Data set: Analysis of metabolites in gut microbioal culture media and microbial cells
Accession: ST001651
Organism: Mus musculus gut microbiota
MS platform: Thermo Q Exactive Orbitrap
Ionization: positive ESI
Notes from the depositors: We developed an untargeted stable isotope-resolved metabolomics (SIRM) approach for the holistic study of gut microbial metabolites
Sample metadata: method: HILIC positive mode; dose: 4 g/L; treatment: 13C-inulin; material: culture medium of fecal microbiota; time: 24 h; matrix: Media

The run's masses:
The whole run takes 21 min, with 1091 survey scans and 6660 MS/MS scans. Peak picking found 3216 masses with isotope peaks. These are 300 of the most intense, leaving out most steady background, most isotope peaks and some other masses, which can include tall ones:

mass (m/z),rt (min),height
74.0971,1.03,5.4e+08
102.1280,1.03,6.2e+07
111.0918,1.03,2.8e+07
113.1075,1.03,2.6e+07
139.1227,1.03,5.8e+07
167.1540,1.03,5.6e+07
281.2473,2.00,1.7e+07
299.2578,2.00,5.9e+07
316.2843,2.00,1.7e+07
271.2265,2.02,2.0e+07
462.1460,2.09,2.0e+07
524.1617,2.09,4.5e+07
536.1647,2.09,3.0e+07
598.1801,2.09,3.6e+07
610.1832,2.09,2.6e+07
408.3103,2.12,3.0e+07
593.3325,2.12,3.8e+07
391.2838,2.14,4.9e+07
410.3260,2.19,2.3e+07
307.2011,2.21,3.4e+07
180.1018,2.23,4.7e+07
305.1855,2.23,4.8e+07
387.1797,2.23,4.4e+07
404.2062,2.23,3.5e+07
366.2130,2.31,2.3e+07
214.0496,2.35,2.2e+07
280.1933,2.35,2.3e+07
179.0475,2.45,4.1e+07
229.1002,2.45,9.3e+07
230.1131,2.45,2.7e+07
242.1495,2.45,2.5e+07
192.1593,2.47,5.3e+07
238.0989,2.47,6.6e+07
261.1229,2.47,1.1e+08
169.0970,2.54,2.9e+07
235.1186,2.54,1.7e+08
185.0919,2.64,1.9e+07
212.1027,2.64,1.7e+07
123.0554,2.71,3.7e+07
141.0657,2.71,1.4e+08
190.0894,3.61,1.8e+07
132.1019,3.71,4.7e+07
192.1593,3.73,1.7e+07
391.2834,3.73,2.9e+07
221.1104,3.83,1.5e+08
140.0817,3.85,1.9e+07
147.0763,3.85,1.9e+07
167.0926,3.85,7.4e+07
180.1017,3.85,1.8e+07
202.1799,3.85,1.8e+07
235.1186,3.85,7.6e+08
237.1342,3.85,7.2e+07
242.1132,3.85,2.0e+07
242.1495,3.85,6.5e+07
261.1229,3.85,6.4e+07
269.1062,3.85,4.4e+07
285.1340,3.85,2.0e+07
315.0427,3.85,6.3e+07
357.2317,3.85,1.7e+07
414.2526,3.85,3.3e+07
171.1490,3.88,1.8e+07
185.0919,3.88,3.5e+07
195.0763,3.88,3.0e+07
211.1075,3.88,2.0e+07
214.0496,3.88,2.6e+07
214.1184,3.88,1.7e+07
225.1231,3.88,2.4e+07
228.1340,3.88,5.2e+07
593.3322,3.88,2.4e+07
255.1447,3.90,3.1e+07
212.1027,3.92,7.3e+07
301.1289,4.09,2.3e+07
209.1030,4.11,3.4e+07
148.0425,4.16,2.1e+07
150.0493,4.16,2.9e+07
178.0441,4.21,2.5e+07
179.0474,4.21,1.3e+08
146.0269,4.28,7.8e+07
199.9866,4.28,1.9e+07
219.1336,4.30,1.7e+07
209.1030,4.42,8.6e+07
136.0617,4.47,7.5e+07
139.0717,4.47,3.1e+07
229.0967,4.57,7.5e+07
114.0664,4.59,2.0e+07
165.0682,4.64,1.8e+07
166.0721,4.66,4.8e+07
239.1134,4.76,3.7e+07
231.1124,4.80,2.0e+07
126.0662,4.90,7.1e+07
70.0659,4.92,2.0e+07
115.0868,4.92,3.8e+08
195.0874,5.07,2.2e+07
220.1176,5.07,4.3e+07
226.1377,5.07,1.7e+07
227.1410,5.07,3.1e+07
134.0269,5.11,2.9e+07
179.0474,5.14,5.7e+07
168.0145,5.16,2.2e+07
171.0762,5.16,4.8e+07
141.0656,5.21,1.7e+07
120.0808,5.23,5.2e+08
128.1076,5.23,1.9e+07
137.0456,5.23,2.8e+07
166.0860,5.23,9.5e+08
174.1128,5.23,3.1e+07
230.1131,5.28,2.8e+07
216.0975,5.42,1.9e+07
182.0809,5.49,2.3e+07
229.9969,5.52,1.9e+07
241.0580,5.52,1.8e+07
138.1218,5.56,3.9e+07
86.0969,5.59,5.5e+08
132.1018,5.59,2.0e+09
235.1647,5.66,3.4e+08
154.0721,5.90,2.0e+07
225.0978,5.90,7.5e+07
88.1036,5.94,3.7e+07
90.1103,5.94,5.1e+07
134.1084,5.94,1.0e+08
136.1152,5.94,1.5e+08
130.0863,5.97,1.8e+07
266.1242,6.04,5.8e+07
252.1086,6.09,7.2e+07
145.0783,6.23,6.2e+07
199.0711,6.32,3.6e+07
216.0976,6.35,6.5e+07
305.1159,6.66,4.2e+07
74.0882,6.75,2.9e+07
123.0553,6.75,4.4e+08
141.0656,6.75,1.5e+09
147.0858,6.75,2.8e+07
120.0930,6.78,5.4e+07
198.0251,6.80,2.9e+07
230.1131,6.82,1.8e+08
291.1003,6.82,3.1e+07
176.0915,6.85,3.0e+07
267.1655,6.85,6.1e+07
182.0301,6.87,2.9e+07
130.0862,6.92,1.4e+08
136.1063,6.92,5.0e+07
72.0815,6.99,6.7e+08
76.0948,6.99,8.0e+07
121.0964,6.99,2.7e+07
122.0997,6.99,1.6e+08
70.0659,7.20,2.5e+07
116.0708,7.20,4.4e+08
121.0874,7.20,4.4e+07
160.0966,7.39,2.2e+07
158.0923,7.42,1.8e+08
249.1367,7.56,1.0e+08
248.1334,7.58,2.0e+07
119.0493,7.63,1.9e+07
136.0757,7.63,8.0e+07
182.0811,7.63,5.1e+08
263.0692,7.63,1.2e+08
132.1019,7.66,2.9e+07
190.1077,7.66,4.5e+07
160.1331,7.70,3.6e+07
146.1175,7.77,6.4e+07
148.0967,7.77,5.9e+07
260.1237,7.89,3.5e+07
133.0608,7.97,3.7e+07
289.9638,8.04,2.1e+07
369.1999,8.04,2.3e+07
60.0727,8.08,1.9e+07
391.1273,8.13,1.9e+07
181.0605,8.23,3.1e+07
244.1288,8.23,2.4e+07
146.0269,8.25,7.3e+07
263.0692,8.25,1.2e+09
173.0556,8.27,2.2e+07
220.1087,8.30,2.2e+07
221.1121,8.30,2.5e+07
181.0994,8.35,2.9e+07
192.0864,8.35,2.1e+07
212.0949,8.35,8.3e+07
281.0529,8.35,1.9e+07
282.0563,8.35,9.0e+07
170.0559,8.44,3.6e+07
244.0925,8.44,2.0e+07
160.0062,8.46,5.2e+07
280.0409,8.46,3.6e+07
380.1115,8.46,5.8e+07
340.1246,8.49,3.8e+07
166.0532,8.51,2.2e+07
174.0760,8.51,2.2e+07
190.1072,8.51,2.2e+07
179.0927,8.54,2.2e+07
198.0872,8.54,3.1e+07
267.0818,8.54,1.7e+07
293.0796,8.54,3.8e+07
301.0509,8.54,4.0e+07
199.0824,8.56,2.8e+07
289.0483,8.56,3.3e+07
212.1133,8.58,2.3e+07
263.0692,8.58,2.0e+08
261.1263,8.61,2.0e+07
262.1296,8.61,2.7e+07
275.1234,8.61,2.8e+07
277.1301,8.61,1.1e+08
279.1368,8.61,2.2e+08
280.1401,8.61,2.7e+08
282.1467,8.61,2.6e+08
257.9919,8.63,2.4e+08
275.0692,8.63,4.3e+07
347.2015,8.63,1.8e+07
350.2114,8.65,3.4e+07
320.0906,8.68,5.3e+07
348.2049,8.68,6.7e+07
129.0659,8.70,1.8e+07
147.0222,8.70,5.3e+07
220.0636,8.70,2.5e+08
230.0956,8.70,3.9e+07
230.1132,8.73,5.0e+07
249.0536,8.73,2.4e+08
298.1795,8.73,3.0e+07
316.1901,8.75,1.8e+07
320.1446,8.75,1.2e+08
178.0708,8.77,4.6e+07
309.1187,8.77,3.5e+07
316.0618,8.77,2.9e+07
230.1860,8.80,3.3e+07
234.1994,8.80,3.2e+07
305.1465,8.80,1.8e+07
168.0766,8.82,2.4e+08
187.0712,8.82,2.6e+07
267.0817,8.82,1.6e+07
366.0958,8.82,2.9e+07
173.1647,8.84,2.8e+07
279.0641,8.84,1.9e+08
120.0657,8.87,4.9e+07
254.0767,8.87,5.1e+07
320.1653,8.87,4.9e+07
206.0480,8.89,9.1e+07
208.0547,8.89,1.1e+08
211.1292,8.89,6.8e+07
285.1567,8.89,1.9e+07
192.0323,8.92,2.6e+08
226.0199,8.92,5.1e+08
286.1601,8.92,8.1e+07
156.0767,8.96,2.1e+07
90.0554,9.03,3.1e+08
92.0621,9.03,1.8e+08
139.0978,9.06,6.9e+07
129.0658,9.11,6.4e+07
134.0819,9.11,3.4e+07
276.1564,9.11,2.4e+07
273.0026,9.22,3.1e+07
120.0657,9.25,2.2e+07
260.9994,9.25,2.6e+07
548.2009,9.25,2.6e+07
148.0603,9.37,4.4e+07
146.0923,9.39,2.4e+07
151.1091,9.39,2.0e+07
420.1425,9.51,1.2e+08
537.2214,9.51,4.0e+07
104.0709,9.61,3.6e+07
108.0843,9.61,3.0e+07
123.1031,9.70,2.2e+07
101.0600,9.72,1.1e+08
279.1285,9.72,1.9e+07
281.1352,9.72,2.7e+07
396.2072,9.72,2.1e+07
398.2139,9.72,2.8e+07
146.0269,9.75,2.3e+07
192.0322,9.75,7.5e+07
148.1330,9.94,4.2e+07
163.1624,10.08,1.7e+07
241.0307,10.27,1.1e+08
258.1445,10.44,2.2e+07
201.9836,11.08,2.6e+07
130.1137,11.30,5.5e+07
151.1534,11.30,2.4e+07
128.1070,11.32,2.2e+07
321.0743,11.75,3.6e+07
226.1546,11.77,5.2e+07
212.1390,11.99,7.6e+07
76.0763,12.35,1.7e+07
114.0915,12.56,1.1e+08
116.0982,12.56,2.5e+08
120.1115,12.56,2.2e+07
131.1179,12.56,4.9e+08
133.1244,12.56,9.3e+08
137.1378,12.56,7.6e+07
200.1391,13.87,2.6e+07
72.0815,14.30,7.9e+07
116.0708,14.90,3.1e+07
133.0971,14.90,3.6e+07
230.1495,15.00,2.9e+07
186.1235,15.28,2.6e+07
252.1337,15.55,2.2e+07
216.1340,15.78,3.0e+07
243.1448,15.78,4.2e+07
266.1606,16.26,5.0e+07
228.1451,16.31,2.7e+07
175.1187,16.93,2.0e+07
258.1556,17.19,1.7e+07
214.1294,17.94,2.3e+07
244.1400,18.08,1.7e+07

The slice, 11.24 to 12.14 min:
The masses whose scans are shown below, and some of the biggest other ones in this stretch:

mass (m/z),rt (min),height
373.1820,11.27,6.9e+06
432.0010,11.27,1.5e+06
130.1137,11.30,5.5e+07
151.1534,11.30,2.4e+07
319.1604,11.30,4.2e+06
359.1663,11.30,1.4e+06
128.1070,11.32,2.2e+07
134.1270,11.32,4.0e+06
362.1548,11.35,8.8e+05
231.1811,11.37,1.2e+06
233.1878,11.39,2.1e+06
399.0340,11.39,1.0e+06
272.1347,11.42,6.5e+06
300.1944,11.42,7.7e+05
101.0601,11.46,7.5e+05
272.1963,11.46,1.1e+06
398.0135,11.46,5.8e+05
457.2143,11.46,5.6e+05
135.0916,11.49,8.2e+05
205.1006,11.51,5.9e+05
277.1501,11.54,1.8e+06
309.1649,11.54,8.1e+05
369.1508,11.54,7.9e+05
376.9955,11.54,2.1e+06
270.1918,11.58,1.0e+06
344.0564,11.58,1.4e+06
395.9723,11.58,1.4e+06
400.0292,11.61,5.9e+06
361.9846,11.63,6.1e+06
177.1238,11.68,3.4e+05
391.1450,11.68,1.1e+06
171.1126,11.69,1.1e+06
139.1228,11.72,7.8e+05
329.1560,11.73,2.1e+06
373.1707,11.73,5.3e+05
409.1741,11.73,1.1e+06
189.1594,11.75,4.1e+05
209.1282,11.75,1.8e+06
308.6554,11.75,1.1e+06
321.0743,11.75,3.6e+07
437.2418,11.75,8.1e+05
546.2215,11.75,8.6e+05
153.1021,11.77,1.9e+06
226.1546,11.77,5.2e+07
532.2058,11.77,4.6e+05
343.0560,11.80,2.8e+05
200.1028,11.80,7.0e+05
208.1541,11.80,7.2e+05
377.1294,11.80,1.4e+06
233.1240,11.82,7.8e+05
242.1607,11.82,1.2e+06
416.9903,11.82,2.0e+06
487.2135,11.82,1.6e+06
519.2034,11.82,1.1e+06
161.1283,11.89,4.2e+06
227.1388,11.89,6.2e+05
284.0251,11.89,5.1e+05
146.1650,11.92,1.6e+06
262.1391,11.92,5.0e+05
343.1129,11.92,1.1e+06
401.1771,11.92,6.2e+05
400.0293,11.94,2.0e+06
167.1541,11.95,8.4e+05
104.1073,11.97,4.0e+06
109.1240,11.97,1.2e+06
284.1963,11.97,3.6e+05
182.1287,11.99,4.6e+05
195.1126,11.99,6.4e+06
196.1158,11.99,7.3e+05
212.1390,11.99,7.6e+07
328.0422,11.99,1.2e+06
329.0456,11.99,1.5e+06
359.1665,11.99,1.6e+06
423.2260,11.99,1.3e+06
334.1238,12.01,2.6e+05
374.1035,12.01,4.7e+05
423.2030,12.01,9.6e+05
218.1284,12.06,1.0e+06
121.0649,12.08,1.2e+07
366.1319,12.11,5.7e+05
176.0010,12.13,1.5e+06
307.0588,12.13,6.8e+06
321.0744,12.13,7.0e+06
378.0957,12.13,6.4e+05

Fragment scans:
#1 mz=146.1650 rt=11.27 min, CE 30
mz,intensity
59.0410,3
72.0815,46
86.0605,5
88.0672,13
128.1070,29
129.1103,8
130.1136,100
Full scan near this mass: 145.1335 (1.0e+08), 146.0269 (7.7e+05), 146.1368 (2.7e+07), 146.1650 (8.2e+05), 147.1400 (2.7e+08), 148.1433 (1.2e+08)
The ion is C7H20N3+. Much of the strong signal is not assigned to this ion. The spectrum may be mixed.

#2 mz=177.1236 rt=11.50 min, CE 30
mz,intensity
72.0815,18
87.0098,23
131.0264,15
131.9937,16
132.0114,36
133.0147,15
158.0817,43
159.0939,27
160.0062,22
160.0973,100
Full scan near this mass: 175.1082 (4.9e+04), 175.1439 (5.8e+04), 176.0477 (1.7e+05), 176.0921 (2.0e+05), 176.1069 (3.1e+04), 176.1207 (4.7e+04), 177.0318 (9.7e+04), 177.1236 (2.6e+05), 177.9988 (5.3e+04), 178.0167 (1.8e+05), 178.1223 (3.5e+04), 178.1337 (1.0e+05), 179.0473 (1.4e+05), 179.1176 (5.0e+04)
Mass differences fit NH3 to 160.0973. Low-mass fragments fit 160.0973 C7H14NO3+, 72.0815 C4H10N+. Formula: undetermined. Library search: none.

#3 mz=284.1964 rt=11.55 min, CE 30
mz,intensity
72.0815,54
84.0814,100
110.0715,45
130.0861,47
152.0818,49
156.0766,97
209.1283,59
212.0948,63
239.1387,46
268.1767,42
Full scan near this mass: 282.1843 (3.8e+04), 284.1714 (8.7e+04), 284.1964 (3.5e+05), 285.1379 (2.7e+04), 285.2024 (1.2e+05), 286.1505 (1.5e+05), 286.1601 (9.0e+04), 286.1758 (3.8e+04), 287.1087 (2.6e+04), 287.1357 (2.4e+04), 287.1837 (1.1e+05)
Ion formula probably C14H26N3O3+. The call may need more than this one scan. (p = 0.83).
Peak assignments: 72.0815 C4H10N+; 84.0814 C5H10N+; 110.0715 C5H8N3+; 130.0861 C6H12NO2+; 152.0818 C7H10N3O+; 156.0766 C6H10N3O2+; 209.1283 C11H17N2O2+ (C3H9NO lost); 239.1387 C12H19N2O3+ (C2H7N lost)

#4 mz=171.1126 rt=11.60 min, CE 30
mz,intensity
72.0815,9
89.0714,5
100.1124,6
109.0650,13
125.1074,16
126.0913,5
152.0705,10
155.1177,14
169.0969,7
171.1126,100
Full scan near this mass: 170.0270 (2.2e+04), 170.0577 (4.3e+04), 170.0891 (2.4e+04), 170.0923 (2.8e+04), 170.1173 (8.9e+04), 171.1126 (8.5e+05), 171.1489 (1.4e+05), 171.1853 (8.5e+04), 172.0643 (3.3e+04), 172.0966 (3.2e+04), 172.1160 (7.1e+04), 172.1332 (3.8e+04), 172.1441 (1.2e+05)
The ion is C8H15N2O2+. (p = 0.99).
Peak assignments: 72.0815 C4H10N+ (C4H5NO2 lost); 89.0714 C3H9N2O+ (C5H6O lost); 100.1124 C6H14N+ (C2HNO2 lost); 109.0650 C7H9O+ (CH6N2O lost); 125.1074 C7H13N2+ (CH2O2 lost); 126.0913 C7H12NO+ (CH3NO lost); 171.1126 C8H15N2O2+ precursor

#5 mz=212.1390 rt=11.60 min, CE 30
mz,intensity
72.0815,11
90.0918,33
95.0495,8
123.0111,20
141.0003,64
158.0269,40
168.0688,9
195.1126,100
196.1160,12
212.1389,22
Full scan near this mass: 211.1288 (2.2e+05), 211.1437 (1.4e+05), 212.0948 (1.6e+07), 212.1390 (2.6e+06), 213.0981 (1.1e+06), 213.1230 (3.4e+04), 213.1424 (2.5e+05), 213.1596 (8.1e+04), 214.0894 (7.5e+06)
The ion is C10H18N3O2+. (p = 0.93). Likely class: Carboxylic acids and derivatives.
Possible structures (probability): NCCCC1NC(=O)C2CCCN2C1=O as [M+H]+ (0.34); O=C1C2CCCN2C(=O)C2CCCN12 as [M+NH4]+ (0.07); other (0.59)
Peak assignments: 72.0815 C4H10N+; 90.0918 C4H12NO+; 95.0495 C6H7O+; 195.1126 C10H15N2O2+ (NH3 lost); 212.1389 C10H18N3O2+ precursor

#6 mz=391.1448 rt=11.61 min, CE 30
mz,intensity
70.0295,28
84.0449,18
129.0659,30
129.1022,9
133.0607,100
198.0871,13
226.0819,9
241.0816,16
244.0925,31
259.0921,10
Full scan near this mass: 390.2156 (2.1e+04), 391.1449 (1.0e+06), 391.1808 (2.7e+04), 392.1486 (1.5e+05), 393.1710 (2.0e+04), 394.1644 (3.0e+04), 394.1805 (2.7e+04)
[M+H]+ of C14H22N4O9; a weak lead is Asp-Gln-Glu, NC(=O)CCC(NC(=O)C(N)CC(=O)O)C(=O)NC(CCC(=O)O)C(=O)O or something close to it. (p = 0.51).
Peak assignments: 70.0295 C3H4NO+; 84.0449 C4H6NO+; 129.0659 C5H9N2O2+; 129.1022 C6H13N2O+; 133.0607 C4H9N2O3+; 198.0871 C8H12N3O3+; 226.0819 C9H12N3O4+; 241.0816 C10H13N2O5+; 244.0925 C9H14N3O5+; 259.0921 C10H15N2O6+

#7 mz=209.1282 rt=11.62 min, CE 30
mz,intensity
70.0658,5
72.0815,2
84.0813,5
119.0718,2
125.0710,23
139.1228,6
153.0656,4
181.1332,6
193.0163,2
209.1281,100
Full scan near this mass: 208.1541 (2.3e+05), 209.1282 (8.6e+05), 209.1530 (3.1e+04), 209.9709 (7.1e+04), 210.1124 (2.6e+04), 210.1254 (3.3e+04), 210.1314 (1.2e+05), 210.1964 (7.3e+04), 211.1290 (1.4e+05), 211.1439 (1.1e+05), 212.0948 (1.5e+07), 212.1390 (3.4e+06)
The ion is C11H17N2O2+. (p = 0.99). Likely class: Carboxylic acids and derivatives.
Peak assignments: 70.0658 C4H8N+; 72.0815 C4H10N+; 84.0813 C5H10N+; 125.0710 C6H9N2O+ (C5H8O lost); 139.1228 C8H15N2+ (C3H2O2 lost); 153.0656 C7H9N2O2+ (C4H8 lost); 181.1332 C10H17N2O+ (CO lost); 209.1281 C11H17N2O2+ precursor

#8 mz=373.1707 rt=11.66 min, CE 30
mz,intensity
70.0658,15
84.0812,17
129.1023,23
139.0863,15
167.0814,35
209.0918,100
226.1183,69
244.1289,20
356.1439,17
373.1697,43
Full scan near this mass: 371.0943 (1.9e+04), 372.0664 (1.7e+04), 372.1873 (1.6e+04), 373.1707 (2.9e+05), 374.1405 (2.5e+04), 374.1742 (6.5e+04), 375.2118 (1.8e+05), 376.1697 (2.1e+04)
Likely formula C15H24N4O7 ([M+H]+, ion C15H25N4O7+). (p = 0.83).
Peak assignments: 70.0658 C4H8N+; 84.0812 C5H10N+; 129.1023 C6H13N2O+; 139.0863 C7H11N2O+; 167.0814 C8H11N2O2+; 209.0918 C10H13N2O3+; 226.1183 C10H16N3O3+; 244.1289 C10H18N3O4+; 373.1697 C15H25N4O7+ precursor

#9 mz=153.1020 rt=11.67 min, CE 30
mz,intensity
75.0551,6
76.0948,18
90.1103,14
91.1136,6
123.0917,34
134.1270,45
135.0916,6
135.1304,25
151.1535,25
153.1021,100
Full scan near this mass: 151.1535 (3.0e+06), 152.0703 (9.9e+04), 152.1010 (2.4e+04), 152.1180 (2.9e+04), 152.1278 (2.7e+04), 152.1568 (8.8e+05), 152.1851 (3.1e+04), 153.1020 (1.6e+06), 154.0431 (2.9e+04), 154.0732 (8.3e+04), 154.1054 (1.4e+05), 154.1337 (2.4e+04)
Likely formula C8H12N2O ([M+H]+, ion C8H13N2O+).

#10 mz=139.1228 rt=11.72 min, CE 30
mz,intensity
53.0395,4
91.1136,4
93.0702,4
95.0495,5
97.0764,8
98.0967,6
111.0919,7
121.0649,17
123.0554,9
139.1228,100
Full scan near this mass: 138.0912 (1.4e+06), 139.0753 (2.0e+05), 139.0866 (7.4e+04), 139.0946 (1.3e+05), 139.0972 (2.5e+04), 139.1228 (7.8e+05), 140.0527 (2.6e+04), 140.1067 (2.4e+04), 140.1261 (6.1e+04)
Ion formula probably C8H15N2+.

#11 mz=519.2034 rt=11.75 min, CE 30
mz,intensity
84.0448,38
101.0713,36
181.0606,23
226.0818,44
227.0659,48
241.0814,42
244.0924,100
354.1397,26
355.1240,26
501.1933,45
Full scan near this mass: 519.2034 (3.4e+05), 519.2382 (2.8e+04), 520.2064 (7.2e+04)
Likely formula C19H30N6O11 ([M+H]+, ion C19H31N6O11+). (p = 0.99). Likely class: Polypeptides.
Peak assignments: 84.0448 C4H6NO+; 101.0713 C4H9N2O+; 181.0606 C8H9N2O3+; 226.0818 C9H12N3O4+; 227.0659 C9H11N2O5+; 241.0814 C10H13N2O5+; 244.0924 C9H14N3O5+; 354.1397 C13H24NO10+; 501.1933 C19H29N6O10+ (H2O lost)

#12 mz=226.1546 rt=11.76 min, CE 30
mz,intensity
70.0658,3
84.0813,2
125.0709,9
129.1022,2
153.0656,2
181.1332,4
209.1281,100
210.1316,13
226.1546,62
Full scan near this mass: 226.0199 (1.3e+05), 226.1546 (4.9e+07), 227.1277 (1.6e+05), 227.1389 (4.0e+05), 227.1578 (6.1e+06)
The ion is C11H20N3O2+. (p = 0.99). Likely class: Carboxylic acids and derivatives.
Peak assignments: 125.0709 C6H9N2O+; 209.1281 C11H17N2O2+ (NH3 lost); 226.1546 C11H20N3O2+ precursor

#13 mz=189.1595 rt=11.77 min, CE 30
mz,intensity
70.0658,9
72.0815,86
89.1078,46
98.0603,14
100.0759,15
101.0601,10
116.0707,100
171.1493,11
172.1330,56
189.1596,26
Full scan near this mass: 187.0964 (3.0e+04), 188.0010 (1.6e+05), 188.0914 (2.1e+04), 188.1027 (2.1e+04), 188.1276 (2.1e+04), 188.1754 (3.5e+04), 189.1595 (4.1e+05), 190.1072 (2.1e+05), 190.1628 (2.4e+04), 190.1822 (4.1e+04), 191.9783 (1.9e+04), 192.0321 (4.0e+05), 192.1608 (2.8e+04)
The ion is C9H21N2O2+. (p = 1.00).
Peak assignments: 70.0658 C4H8N+; 72.0815 C4H10N+; 89.1078 C4H13N2+; 98.0603 C5H8NO+; 100.0759 C5H10NO+ (C4H11NO lost); 101.0601 C5H9O2+ (C4H12N2 lost); 116.0707 C5H10NO2+ (C4H11N lost); 171.1493 C9H19N2O+ (H2O lost); 172.1330 C9H18NO2+ (NH3 lost); 189.1596 C9H21N2O2+ precursor

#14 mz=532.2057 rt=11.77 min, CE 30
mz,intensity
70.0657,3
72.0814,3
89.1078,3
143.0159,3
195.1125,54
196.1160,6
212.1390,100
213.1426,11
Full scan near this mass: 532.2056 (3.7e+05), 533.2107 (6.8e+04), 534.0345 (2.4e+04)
Candidate ion formulas, none certain: C30H31FN3O3S+, score 0.42. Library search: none.

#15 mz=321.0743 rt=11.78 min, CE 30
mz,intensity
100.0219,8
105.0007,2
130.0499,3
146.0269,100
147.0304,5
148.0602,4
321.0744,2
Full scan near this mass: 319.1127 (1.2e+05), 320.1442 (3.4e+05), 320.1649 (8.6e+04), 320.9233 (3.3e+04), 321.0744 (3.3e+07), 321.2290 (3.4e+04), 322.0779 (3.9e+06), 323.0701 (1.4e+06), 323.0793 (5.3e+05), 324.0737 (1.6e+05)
Likely formula C11H16N2O7S ([M+H]+, ion C11H17N2O7S+). (p = 0.98). Likely class: Carboxylic acids and derivatives.
Possible structures for C11H16N2O7S [M+H]+ (probability): CC1(C(=O)NC(CCC(=O)O)C(=O)O)NC(C(=O)O)CS1 (in silico) (0.11); O=C(O)CCC(NC(=O)C1CSCC(C(=O)O)N1)C(=O)O (in silico) (0.06); other (0.83)
Peak assignments: 100.0219 C4H6NS+; 146.0269 C5H8NO2S+; 321.0744 C11H17N2O7S+ precursor

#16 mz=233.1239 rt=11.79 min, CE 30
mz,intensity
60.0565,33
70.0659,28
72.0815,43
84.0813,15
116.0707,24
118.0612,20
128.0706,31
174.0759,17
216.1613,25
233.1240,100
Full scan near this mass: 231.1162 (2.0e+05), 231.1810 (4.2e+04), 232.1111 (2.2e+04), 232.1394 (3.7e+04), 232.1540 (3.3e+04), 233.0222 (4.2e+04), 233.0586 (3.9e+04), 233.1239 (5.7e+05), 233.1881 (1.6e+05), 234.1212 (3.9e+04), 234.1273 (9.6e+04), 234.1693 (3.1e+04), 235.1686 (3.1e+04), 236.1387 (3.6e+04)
Likely formula C8H16N4O4 ([M+H]+, ion C8H17N4O4+). (p = 0.86). Likely class: Carboxylic acids and derivatives.
Possible structures for C8H16N4O4 [M+H]+ (probability): 5-carbamimidamido-2-(carboxymethylamino)pentanoic acid, N=C(N)NCCCC(NCC(=O)O)C(=O)O (0.13); other (0.87)
Peak assignments: 70.0659 C4H8N+; 72.0815 C4H10N+; 84.0813 C5H10N+; 116.0707 C5H10NO2+; 118.0612 C3H8N3O2+; 128.0706 C6H10NO2+; 174.0759 C7H12NO4+ (CH5N3 lost); 233.1240 C8H17N4O4+ precursor

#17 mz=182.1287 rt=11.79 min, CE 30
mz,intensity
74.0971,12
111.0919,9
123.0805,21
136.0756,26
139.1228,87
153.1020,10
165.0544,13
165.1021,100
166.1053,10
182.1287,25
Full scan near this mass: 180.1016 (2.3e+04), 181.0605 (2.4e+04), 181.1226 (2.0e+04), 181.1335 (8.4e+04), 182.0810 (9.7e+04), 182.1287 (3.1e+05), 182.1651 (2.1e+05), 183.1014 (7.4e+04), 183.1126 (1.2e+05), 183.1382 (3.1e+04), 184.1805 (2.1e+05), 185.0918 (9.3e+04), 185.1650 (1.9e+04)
The ion is C9H16N3O+. (p = 0.94).
Peak assignments: 74.0971 C4H12N+; 111.0919 C6H11N2+ (C3H5NO lost); 123.0805 C8H11O+ (CH5N3 lost); 136.0756 C8H10NO+ (CH6N2 lost); 139.1228 C8H15N2+ (HNCO lost); 153.1020 C8H13N2O+ (CH3N lost); 165.1021 C9H13N2O+ (NH3 lost); 182.1287 C9H16N3O+ precursor

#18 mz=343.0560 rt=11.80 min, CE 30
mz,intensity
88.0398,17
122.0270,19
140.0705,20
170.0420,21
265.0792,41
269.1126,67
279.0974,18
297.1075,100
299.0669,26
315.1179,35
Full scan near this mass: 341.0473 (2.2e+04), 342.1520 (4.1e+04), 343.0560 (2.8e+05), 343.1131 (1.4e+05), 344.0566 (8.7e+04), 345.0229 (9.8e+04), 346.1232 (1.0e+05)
Mass differences fit CO2 to 299.0669. Low-mass fragments fit 140.0705 C7H10NO2+, 88.0398 C3H6NO2+. Formula: undetermined. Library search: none.

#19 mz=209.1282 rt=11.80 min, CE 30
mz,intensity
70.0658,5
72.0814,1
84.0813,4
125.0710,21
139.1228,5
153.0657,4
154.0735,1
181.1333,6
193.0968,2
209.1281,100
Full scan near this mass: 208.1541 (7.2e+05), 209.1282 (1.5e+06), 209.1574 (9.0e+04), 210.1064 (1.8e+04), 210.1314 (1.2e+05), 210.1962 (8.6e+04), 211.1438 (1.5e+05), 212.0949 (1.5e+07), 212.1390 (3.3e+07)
Elutes with scan 12, whose fragments include this mass, so it may be a piece formed before the scan. Going by this scan only: The ion is C11H17N2O2+. (p = 0.99). Likely class: Carboxylic acids and derivatives.
Peak assignments: 70.0658 C4H8N+; 72.0814 C4H10N+; 84.0813 C5H10N+; 125.0710 C6H9N2O+ (C5H8O lost); 139.1228 C8H15N2+ (C3H2O2 lost); 153.0657 C7H9N2O2+ (C4H8 lost); 181.1333 C10H17N2O+ (CO lost); 193.0968 C10H13N2O2+ (CH4 lost); 209.1281 C11H17N2O2+ precursor

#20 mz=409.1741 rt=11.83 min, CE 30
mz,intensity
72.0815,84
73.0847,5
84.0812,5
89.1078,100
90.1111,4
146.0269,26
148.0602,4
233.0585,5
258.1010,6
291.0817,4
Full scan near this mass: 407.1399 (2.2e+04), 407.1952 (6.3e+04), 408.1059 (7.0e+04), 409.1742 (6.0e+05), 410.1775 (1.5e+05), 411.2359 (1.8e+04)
Low-mass fragments fit 89.1078 C4H13N2+, 72.0815 C4H10N+. Formula: undetermined. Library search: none.

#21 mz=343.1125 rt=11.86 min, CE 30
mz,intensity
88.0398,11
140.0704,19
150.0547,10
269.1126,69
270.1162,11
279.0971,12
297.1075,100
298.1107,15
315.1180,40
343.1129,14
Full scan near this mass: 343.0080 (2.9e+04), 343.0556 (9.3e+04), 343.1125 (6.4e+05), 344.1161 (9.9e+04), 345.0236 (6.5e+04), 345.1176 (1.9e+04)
Mass differences fit CO to 315.1180, CH2O2 to 297.1075, CH2O2 + H2O to 279.0971, C2H2O3 to 269.1126. Candidate ion formulas, none certain: C14H19N2O8+, score 0.89. If right, neutral C14H18N2O8, [M+H]+. If C14H19N2O8+: peaks explained: 315.1180 C13H19N2O7+, 297.1075 C13H17N2O6+, 279.0971 C13H15N2O5+, 269.1126 C12H17N2O5+, 150.0547 C8H8NO2+, 140.0704 C7H10NO2+, 88.0398 C3H6NO2+. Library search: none.

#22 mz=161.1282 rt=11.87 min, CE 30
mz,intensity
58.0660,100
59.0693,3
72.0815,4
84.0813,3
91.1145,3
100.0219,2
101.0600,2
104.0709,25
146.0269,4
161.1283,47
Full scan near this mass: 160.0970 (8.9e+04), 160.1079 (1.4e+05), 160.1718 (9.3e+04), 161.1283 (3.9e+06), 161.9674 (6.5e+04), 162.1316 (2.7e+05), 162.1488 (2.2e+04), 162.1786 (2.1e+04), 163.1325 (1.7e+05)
The ion is C7H17N2O2+. (p = 1.00). Likely class: Carboxylic acids and derivatives.
Peak assignments: 58.0660 C3H8N+; 104.0709 C4H10NO2+ (C3H7N lost); 161.1283 C7H17N2O2+ precursor

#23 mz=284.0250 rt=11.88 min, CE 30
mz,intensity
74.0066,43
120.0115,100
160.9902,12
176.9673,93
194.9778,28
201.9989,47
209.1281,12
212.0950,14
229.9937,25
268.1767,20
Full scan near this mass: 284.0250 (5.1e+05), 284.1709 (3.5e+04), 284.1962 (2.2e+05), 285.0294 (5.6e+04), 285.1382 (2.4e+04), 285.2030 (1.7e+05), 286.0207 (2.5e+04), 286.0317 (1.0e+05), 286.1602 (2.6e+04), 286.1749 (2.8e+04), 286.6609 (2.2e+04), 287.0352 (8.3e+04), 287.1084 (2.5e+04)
Mass differences fit 3 H2O to 229.9937. Candidate ion formulas, none certain: C8H14NO6S2+, score 0.18. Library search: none.

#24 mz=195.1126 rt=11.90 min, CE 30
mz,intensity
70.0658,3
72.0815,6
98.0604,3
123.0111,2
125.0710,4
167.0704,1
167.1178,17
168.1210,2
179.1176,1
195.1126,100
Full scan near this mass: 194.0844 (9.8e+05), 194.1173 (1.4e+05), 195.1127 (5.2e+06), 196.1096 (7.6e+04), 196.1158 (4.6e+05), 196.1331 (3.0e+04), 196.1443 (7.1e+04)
The ion is C10H15N2O2+. Possibly formed in the source. (p = 0.99).
Peak assignments: 70.0658 C4H8N+; 72.0815 C4H10N+; 98.0604 C5H8NO+ (C5H7NO lost); 125.0710 C6H9N2O+ (C4H6O lost); 167.1178 C9H15N2O+ (CO lost); 195.1126 C10H15N2O2+ precursor

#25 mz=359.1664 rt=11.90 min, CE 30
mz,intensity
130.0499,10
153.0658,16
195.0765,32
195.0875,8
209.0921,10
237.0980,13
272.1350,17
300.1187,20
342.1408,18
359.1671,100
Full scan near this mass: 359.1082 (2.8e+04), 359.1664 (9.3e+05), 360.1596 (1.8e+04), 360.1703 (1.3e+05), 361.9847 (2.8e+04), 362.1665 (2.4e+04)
Likely formula C13H22N6O6 ([M+H]+, ion C13H23N6O6+). (p = 0.94). Likely class: Carboxylic acids and derivatives.
Possible structures for C13H22N6O6 [M+H]+ (probability): NC(N)=NCCCC1NC(=O)C(CC(=O)NC(CO)C(=O)O)NC1=O (in silico) (0.12); other (0.88)
Peak assignments: 130.0499 C5H8NO3+; 153.0658 C7H9N2O2+; 195.0765 C9H11N2O3+; 209.0921 C10H13N2O3+; 237.0980 C10H13N4O3+; 272.1350 C10H18N5O4+ (C3H5NO2 lost); 300.1187 C12H18N3O6+ (CH5N3 lost); 342.1408 C13H20N5O6+ (NH3 lost); 359.1671 C13H23N6O6+ precursor

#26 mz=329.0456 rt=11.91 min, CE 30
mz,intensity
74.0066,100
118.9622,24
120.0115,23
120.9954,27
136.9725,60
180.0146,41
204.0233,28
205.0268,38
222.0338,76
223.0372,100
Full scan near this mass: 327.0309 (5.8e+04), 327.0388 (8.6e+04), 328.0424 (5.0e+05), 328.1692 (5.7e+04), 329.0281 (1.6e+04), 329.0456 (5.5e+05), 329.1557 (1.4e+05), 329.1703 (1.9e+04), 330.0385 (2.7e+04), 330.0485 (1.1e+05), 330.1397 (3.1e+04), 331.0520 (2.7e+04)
Formula: undetermined. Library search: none.

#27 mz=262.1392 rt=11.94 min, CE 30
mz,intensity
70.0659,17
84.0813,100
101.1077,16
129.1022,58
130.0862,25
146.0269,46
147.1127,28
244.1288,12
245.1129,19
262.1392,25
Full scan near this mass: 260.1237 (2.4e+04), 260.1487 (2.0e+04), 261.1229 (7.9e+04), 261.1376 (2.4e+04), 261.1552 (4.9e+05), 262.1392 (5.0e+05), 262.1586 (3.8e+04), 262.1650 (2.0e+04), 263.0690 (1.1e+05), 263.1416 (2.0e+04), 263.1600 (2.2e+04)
Likely formula C10H19N3O5 ([M+H]+, ion C10H20N3O5+). (p = 0.94). Likely class: Carboxylic acids and derivatives.
Peak assignments: 70.0659 C4H8N+; 84.0813 C5H10N+; 101.1077 C5H13N2+; 129.1022 C6H13N2O+; 130.0862 C6H12NO2+; 147.1127 C6H15N2O2+; 244.1288 C10H18N3O4+ (H2O lost); 245.1129 C10H17N2O5+ (NH3 lost); 262.1392 C10H20N3O5+ precursor

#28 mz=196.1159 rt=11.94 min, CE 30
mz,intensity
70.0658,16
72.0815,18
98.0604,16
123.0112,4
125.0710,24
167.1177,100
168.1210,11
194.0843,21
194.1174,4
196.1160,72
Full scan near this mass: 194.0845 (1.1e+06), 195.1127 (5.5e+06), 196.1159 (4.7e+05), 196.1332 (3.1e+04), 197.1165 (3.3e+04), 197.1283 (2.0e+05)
Likely formula C10H14N2O2 ([M+H]+, ion C10H15N2O2+). The selected precursor is its M+1 isotope peak. (p = 0.71)

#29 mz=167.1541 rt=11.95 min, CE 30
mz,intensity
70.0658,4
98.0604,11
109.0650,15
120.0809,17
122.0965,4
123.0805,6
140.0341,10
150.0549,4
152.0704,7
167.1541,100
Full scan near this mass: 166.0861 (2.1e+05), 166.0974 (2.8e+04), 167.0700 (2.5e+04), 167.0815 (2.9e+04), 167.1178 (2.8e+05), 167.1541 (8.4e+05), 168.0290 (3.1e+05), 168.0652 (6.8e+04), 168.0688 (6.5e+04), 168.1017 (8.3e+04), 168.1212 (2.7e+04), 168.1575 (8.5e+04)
Ion formula probably C10H19N2+. The call may need more than this one scan.

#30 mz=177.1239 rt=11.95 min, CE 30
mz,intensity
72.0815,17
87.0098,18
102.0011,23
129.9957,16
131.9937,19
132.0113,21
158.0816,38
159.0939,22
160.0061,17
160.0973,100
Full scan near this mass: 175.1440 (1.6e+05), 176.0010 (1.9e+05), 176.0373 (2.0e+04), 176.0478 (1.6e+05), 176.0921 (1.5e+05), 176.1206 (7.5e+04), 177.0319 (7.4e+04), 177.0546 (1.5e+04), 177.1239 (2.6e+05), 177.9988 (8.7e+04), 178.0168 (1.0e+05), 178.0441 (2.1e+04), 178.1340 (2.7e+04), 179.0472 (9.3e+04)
Mass differences fit NH3 to 160.0973. Low-mass fragments fit 160.0973 C7H14NO3+, 72.0815 C4H10N+. Candidate ion formulas, none certain: C7H17N2O3+, score 0.27. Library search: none.

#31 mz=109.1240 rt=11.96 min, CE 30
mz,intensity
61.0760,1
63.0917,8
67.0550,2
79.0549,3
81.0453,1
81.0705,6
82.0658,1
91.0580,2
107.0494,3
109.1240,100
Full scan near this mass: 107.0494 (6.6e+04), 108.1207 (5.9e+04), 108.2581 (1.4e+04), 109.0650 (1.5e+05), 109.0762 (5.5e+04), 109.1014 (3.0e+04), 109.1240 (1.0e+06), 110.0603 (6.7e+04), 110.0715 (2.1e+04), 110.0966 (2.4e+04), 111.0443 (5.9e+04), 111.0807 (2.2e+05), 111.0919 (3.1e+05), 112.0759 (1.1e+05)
Formula: undetermined. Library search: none.

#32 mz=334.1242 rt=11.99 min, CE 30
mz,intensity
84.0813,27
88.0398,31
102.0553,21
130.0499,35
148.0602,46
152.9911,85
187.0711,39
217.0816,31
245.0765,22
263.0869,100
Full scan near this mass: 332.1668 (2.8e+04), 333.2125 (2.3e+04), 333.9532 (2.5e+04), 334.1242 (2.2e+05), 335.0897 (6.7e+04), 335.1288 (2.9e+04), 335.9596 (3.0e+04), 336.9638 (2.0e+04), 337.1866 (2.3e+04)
[M+H]+ of C12H19N3O8; a weak lead is Ala-Asp-Glu, CC(N)C(=O)NC(CC(=O)O)C(=O)NC(CCC(=O)O)C(=O)O or something close to it. (p = 0.63).
Peak assignments: 84.0813 C5H10N+; 88.0398 C3H6NO2+; 102.0553 C4H8NO2+; 130.0499 C5H8NO3+; 148.0602 C5H10NO4+; 187.0711 C7H11N2O4+; 217.0816 C8H13N2O5+; 245.0765 C9H13N2O6+ (C3H7NO2 lost); 263.0869 C9H15N2O7+ (C3H5NO lost)

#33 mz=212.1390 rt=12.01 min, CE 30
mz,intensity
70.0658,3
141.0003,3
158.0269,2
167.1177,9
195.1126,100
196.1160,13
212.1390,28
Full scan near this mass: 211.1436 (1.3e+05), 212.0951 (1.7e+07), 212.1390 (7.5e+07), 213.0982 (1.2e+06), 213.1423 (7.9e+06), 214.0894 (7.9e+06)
The ion is C10H18N3O2+. (p = 0.93). Likely class: Carboxylic acids and derivatives.
Possible structures (probability): NCCCC1NC(=O)C2CCCN2C1=O as [M+H]+ (0.34); O=C1C2CCCN2C(=O)C2CCCN12 as [M+NH4]+ (0.07); other (0.59)
Peak assignments: 167.1177 C9H15N2O+ (CH3NO lost); 195.1126 C10H15N2O2+ (NH3 lost); 212.1390 C10H18N3O2+ precursor

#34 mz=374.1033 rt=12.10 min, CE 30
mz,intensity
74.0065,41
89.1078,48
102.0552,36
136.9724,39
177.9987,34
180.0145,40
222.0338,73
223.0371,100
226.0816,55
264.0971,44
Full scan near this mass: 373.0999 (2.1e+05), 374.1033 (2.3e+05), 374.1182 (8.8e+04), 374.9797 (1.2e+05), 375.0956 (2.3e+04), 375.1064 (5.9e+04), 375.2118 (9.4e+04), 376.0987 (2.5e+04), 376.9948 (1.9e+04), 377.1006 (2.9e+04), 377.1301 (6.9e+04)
Low-mass fragments fit 102.0552 C4H8NO2+, 89.1078 C4H13N2+. Formula: undetermined. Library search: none.

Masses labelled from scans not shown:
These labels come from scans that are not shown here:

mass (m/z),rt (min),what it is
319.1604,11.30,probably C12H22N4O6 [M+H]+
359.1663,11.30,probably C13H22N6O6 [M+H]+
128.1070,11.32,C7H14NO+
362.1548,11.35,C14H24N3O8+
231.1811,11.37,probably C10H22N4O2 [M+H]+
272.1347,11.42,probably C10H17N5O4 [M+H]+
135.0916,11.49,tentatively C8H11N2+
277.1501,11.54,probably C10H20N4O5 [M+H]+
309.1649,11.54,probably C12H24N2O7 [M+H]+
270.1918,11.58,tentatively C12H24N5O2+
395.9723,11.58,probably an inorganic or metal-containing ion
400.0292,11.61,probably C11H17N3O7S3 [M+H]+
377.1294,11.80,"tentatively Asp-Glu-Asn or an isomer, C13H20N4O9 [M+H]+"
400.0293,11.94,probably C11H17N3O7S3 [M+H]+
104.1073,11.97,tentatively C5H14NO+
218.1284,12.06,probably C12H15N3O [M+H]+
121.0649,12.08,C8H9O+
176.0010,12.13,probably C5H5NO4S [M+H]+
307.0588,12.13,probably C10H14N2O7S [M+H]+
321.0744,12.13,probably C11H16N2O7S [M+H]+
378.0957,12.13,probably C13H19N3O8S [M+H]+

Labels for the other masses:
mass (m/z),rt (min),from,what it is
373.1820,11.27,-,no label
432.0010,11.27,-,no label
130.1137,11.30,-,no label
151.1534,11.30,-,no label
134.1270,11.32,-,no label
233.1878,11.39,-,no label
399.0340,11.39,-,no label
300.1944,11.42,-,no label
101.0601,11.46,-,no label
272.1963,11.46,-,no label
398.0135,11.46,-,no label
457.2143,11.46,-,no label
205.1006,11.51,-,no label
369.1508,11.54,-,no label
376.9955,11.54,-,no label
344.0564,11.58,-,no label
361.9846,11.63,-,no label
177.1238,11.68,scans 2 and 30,no label
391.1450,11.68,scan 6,"tentatively Asp-Gln-Glu or an isomer, C14H22N4O9 [M+H]+"
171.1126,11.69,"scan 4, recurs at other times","C8H15N2O2+ (perhaps background, or a peak's tail)"
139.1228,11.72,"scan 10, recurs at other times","tentatively C8H15N2+ (perhaps background, or a peak's tail)"
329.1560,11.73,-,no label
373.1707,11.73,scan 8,probably C15H24N4O7 [M+H]+
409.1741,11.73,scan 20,no label
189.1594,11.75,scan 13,C9H21N2O2+
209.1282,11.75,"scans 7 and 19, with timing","C11H17N2O2+, probably an in-source fragment of the molecule that gives 226.1546 (C11H20N3O2+)"
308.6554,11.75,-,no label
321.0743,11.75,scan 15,probably C11H16N2O7S [M+H]+
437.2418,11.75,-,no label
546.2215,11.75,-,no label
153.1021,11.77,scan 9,probably C8H12N2O [M+H]+
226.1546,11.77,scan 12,C11H20N3O2+
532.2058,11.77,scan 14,no label
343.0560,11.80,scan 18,no label
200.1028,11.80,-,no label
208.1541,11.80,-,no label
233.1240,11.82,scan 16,probably C8H16N4O4 [M+H]+
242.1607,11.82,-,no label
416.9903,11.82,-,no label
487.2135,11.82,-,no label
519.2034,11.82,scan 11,probably C19H30N6O11 [M+H]+
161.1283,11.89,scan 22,C7H17N2O2+
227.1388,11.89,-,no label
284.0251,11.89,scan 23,no label
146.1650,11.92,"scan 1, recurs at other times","probably C7H20N3+ (the spectrum may be mixed) (perhaps background, or a peak's tail)"
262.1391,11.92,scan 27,probably C10H19N3O5 [M+H]+
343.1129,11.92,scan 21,no label
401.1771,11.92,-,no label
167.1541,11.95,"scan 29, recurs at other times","tentatively C10H19N2+ (perhaps background, or a peak's tail)"
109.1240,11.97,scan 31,no label
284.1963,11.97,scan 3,tentatively C14H26N3O3+
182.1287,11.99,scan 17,C9H16N3O+
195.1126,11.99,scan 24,C10H15N2O2+
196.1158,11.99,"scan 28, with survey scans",probably an isotope peak of 195.1126
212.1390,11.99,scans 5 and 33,C10H18N3O2+
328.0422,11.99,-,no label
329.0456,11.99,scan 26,no label
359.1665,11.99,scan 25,probably C13H22N6O6 [M+H]+
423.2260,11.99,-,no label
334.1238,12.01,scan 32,"tentatively Ala-Asp-Glu or an isomer, C12H19N3O8 [M+H]+"
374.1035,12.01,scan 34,no label
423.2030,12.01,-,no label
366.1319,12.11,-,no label